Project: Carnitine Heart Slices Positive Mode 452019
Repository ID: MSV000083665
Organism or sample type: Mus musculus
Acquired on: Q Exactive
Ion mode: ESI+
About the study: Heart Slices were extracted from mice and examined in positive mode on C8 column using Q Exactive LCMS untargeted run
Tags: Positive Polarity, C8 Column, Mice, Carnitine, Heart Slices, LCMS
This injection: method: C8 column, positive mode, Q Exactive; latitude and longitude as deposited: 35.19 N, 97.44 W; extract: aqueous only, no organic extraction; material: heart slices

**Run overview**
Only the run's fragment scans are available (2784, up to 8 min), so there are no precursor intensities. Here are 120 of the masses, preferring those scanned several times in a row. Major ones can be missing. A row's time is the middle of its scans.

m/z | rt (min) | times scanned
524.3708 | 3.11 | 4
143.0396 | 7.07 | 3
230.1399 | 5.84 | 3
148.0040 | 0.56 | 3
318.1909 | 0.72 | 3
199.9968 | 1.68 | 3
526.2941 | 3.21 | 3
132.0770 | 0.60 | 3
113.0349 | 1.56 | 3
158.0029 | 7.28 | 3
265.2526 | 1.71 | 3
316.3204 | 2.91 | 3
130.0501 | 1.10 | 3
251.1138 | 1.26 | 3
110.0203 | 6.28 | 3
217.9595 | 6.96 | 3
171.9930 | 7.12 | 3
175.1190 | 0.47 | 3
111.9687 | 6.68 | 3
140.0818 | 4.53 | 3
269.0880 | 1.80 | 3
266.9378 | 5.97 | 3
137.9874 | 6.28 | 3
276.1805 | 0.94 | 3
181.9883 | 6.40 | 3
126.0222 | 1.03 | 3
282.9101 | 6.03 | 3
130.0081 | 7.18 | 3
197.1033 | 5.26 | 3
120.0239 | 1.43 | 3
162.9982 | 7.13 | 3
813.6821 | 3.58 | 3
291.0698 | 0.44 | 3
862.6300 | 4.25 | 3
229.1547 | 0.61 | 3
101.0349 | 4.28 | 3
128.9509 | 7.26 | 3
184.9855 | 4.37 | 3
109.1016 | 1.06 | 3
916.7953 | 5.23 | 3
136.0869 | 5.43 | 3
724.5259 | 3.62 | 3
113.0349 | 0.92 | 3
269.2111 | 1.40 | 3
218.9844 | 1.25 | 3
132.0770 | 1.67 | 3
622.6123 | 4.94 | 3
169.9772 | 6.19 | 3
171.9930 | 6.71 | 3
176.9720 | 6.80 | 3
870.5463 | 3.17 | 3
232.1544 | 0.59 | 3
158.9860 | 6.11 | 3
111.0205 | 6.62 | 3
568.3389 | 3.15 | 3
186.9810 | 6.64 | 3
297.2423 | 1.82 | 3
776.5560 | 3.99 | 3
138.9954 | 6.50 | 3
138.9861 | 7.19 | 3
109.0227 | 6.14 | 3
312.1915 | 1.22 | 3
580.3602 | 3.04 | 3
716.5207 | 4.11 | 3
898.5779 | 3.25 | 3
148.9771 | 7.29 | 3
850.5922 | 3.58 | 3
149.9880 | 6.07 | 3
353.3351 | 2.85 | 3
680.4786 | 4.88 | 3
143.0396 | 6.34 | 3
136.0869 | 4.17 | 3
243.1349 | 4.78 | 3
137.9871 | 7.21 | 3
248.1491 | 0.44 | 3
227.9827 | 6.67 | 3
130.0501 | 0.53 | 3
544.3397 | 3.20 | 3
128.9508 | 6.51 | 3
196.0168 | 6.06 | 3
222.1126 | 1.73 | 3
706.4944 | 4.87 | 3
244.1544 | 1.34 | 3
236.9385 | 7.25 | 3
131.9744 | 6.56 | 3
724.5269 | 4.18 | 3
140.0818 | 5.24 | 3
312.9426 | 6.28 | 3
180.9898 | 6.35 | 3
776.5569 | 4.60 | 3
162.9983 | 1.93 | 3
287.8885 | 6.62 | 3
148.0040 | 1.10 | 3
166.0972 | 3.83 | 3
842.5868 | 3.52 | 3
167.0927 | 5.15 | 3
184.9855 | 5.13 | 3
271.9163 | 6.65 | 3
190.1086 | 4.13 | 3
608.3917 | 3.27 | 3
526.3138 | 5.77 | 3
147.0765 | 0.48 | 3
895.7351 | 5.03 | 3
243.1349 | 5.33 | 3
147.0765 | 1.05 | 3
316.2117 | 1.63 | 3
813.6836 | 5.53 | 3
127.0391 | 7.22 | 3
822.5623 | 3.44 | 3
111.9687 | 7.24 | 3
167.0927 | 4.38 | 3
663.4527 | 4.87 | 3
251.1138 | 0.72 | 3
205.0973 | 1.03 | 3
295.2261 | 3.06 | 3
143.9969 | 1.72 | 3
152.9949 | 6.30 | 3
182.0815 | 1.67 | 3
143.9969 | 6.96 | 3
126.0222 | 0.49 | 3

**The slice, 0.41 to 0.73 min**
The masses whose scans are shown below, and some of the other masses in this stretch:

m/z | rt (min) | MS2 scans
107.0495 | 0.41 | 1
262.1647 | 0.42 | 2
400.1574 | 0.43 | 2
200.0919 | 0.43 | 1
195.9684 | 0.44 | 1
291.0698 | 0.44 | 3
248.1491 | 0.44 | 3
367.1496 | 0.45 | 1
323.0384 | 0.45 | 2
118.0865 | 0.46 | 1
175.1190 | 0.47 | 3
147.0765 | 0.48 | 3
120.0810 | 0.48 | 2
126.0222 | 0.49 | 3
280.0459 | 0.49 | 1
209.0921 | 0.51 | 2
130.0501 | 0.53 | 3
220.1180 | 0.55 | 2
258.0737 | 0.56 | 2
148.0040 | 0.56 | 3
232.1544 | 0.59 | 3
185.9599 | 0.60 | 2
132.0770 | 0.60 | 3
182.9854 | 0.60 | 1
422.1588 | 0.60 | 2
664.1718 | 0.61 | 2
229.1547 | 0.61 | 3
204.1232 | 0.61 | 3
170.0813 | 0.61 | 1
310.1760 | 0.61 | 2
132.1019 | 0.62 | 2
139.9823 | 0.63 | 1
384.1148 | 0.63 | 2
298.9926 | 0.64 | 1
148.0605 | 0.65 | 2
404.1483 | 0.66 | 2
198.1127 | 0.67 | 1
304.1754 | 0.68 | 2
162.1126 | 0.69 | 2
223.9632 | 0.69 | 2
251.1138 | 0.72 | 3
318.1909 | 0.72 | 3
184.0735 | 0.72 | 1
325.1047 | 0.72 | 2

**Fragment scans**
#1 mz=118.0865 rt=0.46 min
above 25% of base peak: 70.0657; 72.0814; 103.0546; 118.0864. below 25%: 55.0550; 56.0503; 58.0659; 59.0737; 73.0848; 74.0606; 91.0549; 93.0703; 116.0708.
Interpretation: Assigned product ions: 72.0814 C4H10N+, 70.0657 C4H8N+, 58.0659 C3H8N+, 55.0550 C4H7+. The ion is C5H12NO2+. Estimated probability 1.00. Likely class: Carboxylic acids and derivatives. Possibly formed in the source.

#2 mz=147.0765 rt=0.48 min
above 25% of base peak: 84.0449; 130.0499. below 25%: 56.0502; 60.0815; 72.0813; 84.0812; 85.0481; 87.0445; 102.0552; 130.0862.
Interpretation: Assigned ions: 130.0499 C5H8NO3+, 102.0552 C4H8NO2+, 84.0449 C4H6NO+, 56.0502 C3H6N+. Neutral formula C5H10N2O3 ([M+H]+); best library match Glutamine, SMILES NC(=O)CCC(N)C(=O)O.

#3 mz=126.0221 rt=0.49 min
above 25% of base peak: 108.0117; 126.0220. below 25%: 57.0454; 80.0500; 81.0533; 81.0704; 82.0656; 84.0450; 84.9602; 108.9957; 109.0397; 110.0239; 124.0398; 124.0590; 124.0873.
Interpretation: Fragment formulas: 108.9957 C2H5O3S+, 108.0117 C2H6NO2S+. Taurine, NCCS(=O)(=O)O; C2H7NO3S, [M+H]+. No standard was run. Estimated probability 0.92. Likely class: Organic sulfonic acids and derivatives.
Chance of each structure for C2H7NO3S [M+H]+:
- 0.92 Taurine, NCCS(=O)(=O)O
- 0.08 other

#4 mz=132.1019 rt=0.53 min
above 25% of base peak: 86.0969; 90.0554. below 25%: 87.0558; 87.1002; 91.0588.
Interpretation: Likely formula C6H13NO2 ([M+H]+, ion C6H14NO2+). Estimated probability 0.98. Likely class: Carboxylic acids and derivatives.
Chance of each structure for C6H13NO2 [M+H]+:
- 0.06 2-(propan-2-ylamino)propanoic acid, CC(C)NC(C)C(=O)O
- 0.05 Leucine, CC(C)CC(N)C(=O)O
- 0.89 other

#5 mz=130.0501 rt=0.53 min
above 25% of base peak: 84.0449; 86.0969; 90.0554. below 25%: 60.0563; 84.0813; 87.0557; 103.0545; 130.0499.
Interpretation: Elutes with scan 2, and together they fit one molecule, C5H10N2O3, as [M+H]+ there and [M+H-NH3]+ here. So this ion is probably C5H8NO3+.

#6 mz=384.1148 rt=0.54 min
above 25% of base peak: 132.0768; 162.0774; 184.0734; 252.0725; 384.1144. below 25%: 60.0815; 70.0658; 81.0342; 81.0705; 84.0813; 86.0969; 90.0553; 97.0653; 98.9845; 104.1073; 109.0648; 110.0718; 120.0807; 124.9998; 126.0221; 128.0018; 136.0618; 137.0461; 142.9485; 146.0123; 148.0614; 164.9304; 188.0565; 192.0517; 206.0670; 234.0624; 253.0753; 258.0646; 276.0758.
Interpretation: Level 3: C14H17N5O8 | [M+H]+ | S-N6-succinyladenosine or isomer | O=C(O)CC(Nc1ncnc2c1ncn2C1OC(CO)C(O)C1O)C(=O)O. Class: Nucleosides, nucleotides, and analogues > Purine nucleosides.

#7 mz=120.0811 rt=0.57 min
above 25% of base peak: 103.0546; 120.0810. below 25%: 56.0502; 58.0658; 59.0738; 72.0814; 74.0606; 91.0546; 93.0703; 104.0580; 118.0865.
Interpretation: Assigned product ions: 103.0546 C8H7+, 93.0703 C7H9+, 91.0546 C7H7+, 56.0502 C3H6N+. The ion is C8H10N+. Estimated probability 0.96.

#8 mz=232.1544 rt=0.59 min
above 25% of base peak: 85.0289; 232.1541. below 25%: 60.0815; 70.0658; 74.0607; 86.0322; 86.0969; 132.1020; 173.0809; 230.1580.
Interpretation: Peaks explained: 173.0809 C8H13O4+, 132.1020 C6H14NO2+, 86.0969 C5H12N+, 85.0289 C4H5O2+. acylcarnitine; CAR 4:0; C11H21NO4; [M+H]+. The spectrum gives chain length, not branching or attachment site.

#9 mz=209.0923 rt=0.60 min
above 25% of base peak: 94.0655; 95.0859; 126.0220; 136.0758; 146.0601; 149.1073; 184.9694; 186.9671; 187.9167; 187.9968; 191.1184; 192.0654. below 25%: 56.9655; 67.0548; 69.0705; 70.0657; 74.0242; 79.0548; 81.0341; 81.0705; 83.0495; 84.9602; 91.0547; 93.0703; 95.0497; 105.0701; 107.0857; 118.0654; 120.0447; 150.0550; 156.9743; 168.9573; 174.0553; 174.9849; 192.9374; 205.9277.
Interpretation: Peaks explained: 192.0654 C10H10NO3+, 146.0601 C9H8NO+, 136.0758 C8H10NO+, 118.0654 C8H8N+, 95.0859 C7H11+, 94.0655 C6H8N+. Kynurenine, Nc1ccccc1C(=O)CC(N)C(=O)O; C10H12N2O3, [M+H]+. No standard was run. Estimated probability 0.93.
Chance of each structure for C10H12N2O3 [M+H]+:
- 0.93 Kynurenine, Nc1ccccc1C(=O)CC(N)C(=O)O
- 0.07 other

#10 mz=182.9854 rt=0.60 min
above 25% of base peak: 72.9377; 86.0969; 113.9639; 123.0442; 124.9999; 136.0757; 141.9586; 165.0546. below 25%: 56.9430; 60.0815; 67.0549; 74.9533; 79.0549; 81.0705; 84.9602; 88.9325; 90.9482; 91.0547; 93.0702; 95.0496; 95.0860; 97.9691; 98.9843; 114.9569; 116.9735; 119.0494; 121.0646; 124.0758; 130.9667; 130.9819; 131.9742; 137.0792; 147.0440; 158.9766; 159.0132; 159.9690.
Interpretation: Likely iron adduct ion: FeC5H7N2O2+. Estimated probability 0.93.

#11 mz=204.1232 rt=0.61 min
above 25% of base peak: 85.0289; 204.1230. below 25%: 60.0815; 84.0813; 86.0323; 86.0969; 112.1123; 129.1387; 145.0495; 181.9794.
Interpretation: [M]+ of C9H18NO4; a weak lead is Acetylcarnitine, CC(=O)OC(CC(=O)O)C[N+](C)(C)C or something close to it. Estimated probability 0.69.

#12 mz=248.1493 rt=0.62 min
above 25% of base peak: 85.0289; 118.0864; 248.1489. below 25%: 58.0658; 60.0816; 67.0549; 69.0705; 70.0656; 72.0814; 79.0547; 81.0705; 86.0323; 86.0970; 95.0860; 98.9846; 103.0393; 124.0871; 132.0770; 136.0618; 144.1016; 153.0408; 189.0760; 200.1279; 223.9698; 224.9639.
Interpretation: Assigned ions: 136.0618 C4H10NO4+, 118.0864 C5H12NO2+, 85.0289 C4H5O2+. Level 3: CAR 4:0;O | C11H21NO5 | [M+H]+.

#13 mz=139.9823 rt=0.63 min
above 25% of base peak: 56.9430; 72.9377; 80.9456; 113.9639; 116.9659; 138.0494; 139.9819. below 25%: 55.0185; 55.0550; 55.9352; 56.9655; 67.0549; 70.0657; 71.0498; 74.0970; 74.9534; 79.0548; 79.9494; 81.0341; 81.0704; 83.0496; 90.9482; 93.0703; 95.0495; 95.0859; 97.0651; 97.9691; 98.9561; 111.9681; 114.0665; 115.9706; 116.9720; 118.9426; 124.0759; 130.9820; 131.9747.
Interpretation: Reads as inorganic or metal-containing ion. Estimated probability 0.80.

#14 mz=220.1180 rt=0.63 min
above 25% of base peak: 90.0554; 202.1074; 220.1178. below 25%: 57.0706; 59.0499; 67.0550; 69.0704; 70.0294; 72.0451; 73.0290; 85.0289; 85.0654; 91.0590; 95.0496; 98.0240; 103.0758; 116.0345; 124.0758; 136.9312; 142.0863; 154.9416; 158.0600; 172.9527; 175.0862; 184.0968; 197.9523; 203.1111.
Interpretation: Losses: H2O (water) to 202.1074, H4O2 (two waters) to 184.0968. pantothenic acid, C9H17NO5, [M+H]+, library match (level 2). SMILES C(O)(C(=O)NCCC(=O)O)C(C)(C)CO

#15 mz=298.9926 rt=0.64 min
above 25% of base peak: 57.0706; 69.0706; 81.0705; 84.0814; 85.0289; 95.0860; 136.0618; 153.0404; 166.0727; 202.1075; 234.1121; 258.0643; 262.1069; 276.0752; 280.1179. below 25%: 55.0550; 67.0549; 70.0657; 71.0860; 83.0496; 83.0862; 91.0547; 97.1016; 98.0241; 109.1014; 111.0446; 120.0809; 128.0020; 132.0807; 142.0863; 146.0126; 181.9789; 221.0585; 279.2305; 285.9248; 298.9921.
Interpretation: Small ions: 95.0860 C7H11+, 85.0289 C4H5O2+, 81.0705 C6H9+, 69.0706 C5H9+, 57.0706 C4H9+.

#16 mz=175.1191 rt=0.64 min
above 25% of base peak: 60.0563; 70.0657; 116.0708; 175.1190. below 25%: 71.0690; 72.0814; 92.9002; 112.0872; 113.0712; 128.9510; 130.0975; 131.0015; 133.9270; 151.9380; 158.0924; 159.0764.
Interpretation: Losses: H3N (ammonia) to 158.0924. Tentative: Arginine (C6H14N4O2, [M+H]+), N=C(N)NCCCC(N)C(=O)O, or a close isomer. Class: Organic acids and derivatives / Carboxylic acids and derivatives.

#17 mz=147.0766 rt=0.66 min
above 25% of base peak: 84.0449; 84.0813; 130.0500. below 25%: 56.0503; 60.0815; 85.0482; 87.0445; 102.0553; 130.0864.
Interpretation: Neutral losses: H3N (ammonia) to 130.0500. [M+H]+ of Glutamine (C5H10N2O3); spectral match. NC(=O)CCC(N)C(=O)O

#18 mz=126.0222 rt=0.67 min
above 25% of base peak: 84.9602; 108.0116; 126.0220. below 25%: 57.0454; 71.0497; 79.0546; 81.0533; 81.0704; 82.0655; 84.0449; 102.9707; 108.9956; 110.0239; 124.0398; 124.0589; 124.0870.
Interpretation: Assigned product ions: 108.9956 C2H5O3S+, 108.0116 C2H6NO2S+. Taurine, NCCS(=O)(=O)O; C2H7NO3S, [M+H]+. No standard was run. Estimated probability 0.93.
Chance of each structure for C2H7NO3S [M+H]+:
- 0.93 Taurine, NCCS(=O)(=O)O
- 0.07 other

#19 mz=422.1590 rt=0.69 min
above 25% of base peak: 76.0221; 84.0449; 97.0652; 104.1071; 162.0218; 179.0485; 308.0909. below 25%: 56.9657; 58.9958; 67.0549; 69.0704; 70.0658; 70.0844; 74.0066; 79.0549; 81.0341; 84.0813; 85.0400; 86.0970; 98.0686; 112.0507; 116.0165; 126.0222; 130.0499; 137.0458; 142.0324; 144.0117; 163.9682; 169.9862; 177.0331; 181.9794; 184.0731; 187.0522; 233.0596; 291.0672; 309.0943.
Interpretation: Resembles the [M+H]+ spectrum of 4-hydroxynonenal glutathione (CCCCCC(O)C(CC=O)SCC(NC(=O)CCC(N)C(=O)O)C(=O)NCC(=O)O, m/z 464.2061); the precursor differs by -C3H6. Likely C16H27N3O8S, observed as [M+H]+. The link is tentative.

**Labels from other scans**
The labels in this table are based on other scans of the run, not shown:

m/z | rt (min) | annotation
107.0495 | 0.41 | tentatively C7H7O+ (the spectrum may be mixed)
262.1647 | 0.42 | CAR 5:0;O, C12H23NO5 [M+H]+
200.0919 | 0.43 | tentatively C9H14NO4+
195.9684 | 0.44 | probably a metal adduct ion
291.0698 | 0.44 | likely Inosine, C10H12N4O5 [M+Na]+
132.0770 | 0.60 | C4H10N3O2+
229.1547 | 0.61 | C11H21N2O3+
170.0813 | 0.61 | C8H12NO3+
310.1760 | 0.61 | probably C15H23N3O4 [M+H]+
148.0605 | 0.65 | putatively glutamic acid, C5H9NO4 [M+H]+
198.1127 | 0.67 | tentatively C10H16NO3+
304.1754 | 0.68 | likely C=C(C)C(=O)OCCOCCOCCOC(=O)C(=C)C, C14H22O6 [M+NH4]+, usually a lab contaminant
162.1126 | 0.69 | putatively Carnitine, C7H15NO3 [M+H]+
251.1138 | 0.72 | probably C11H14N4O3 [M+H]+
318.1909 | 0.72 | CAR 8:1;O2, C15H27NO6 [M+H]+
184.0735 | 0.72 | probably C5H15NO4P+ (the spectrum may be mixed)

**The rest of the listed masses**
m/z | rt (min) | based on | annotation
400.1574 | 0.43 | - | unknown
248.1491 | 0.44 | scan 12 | CAR 4:0;O, C11H21NO5 [M+H]+
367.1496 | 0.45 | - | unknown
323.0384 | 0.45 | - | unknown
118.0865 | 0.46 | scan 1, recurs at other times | C5H12NO2+ (perhaps background, or a peak's tail)
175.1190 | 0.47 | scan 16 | tentatively Arginine or an isomer, C6H14N4O2 [M+H]+
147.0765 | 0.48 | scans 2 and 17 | putatively Glutamine, C5H10N2O3 [M+H]+
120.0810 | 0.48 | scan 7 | C8H10N+
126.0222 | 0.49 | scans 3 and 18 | Taurine, C2H7NO3S [M+H]+
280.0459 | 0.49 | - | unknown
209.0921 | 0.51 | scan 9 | Kynurenine, C10H12N2O3 [M+H]+
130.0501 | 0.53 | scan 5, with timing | probably [M+H-NH3]+ of the molecule that gives 147.0765 (putatively Glutamine)
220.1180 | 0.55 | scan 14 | putatively pantothenic acid, C9H17NO5 [M+H]+
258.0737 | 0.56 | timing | probably [M+K]+ of the molecule that gives 220.1180 (putatively pantothenic acid)
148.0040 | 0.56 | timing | probably [M+Na]+ of the molecule that gives 126.0222 (Taurine)
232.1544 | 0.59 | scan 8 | CAR 4:0, C11H21NO4 [M+H]+
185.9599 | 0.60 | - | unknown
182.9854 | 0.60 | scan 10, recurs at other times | probably an iron adduct ion (perhaps background, or a peak's tail)
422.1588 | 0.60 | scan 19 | probably C16H27N3O8S [M+H]+
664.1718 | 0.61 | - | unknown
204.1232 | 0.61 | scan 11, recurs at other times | tentatively Acetylcarnitine or an isomer, C9H18NO4 [M]+ (perhaps background, or a peak's tail)
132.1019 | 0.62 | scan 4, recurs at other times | probably C6H13NO2 [M+H]+ (perhaps background, or a peak's tail)
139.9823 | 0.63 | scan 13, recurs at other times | probably an inorganic or metal-containing ion (perhaps background, or a peak's tail)
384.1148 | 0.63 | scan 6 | tentatively S-N6-succinyladenosine or an isomer, C14H17N5O8 [M+H]+
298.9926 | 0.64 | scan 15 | unknown
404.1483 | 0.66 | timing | probably [M+H-H2O]+ of the molecule that gives 422.1588 (C16H27N3O8S)
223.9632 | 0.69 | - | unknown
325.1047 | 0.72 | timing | probably [M+K]+ of the molecule that gives 304.1754 (likely C=C(C)C(=O)OCCOCCOCCOC(=O)C(=C)C), usually a lab contaminant

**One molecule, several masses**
- At 0.48 min, 2 masses probably come from one molecule, putatively Glutamine (C5H10N2O3): 147.0765 [M+H]+ and 130.0501 [M+H-NH3]+.
- At 0.49 min, 2 masses probably come from one molecule, Taurine (C2H7NO3S): 126.0222 [M+H]+ and 148.0040 [M+Na]+.
- At 0.55 min, 2 masses probably come from one molecule, putatively pantothenic acid (C9H17NO5): 220.1180 [M+H]+ and 258.0737 [M+K]+.
- At 0.60 min, 2 masses probably come from one molecule, C16H27N3O8S: 422.1588 [M+H]+ and 404.1483 [M+H-H2O]+.
- At 0.68 min, 2 masses probably come from one molecule, likely C=C(C)C(=O)OCCOCCOCCOC(=O)C(=C)C (C14H22O6), usually a lab contaminant: 304.1754 [M+NH4]+ and 325.1047 [M+K]+.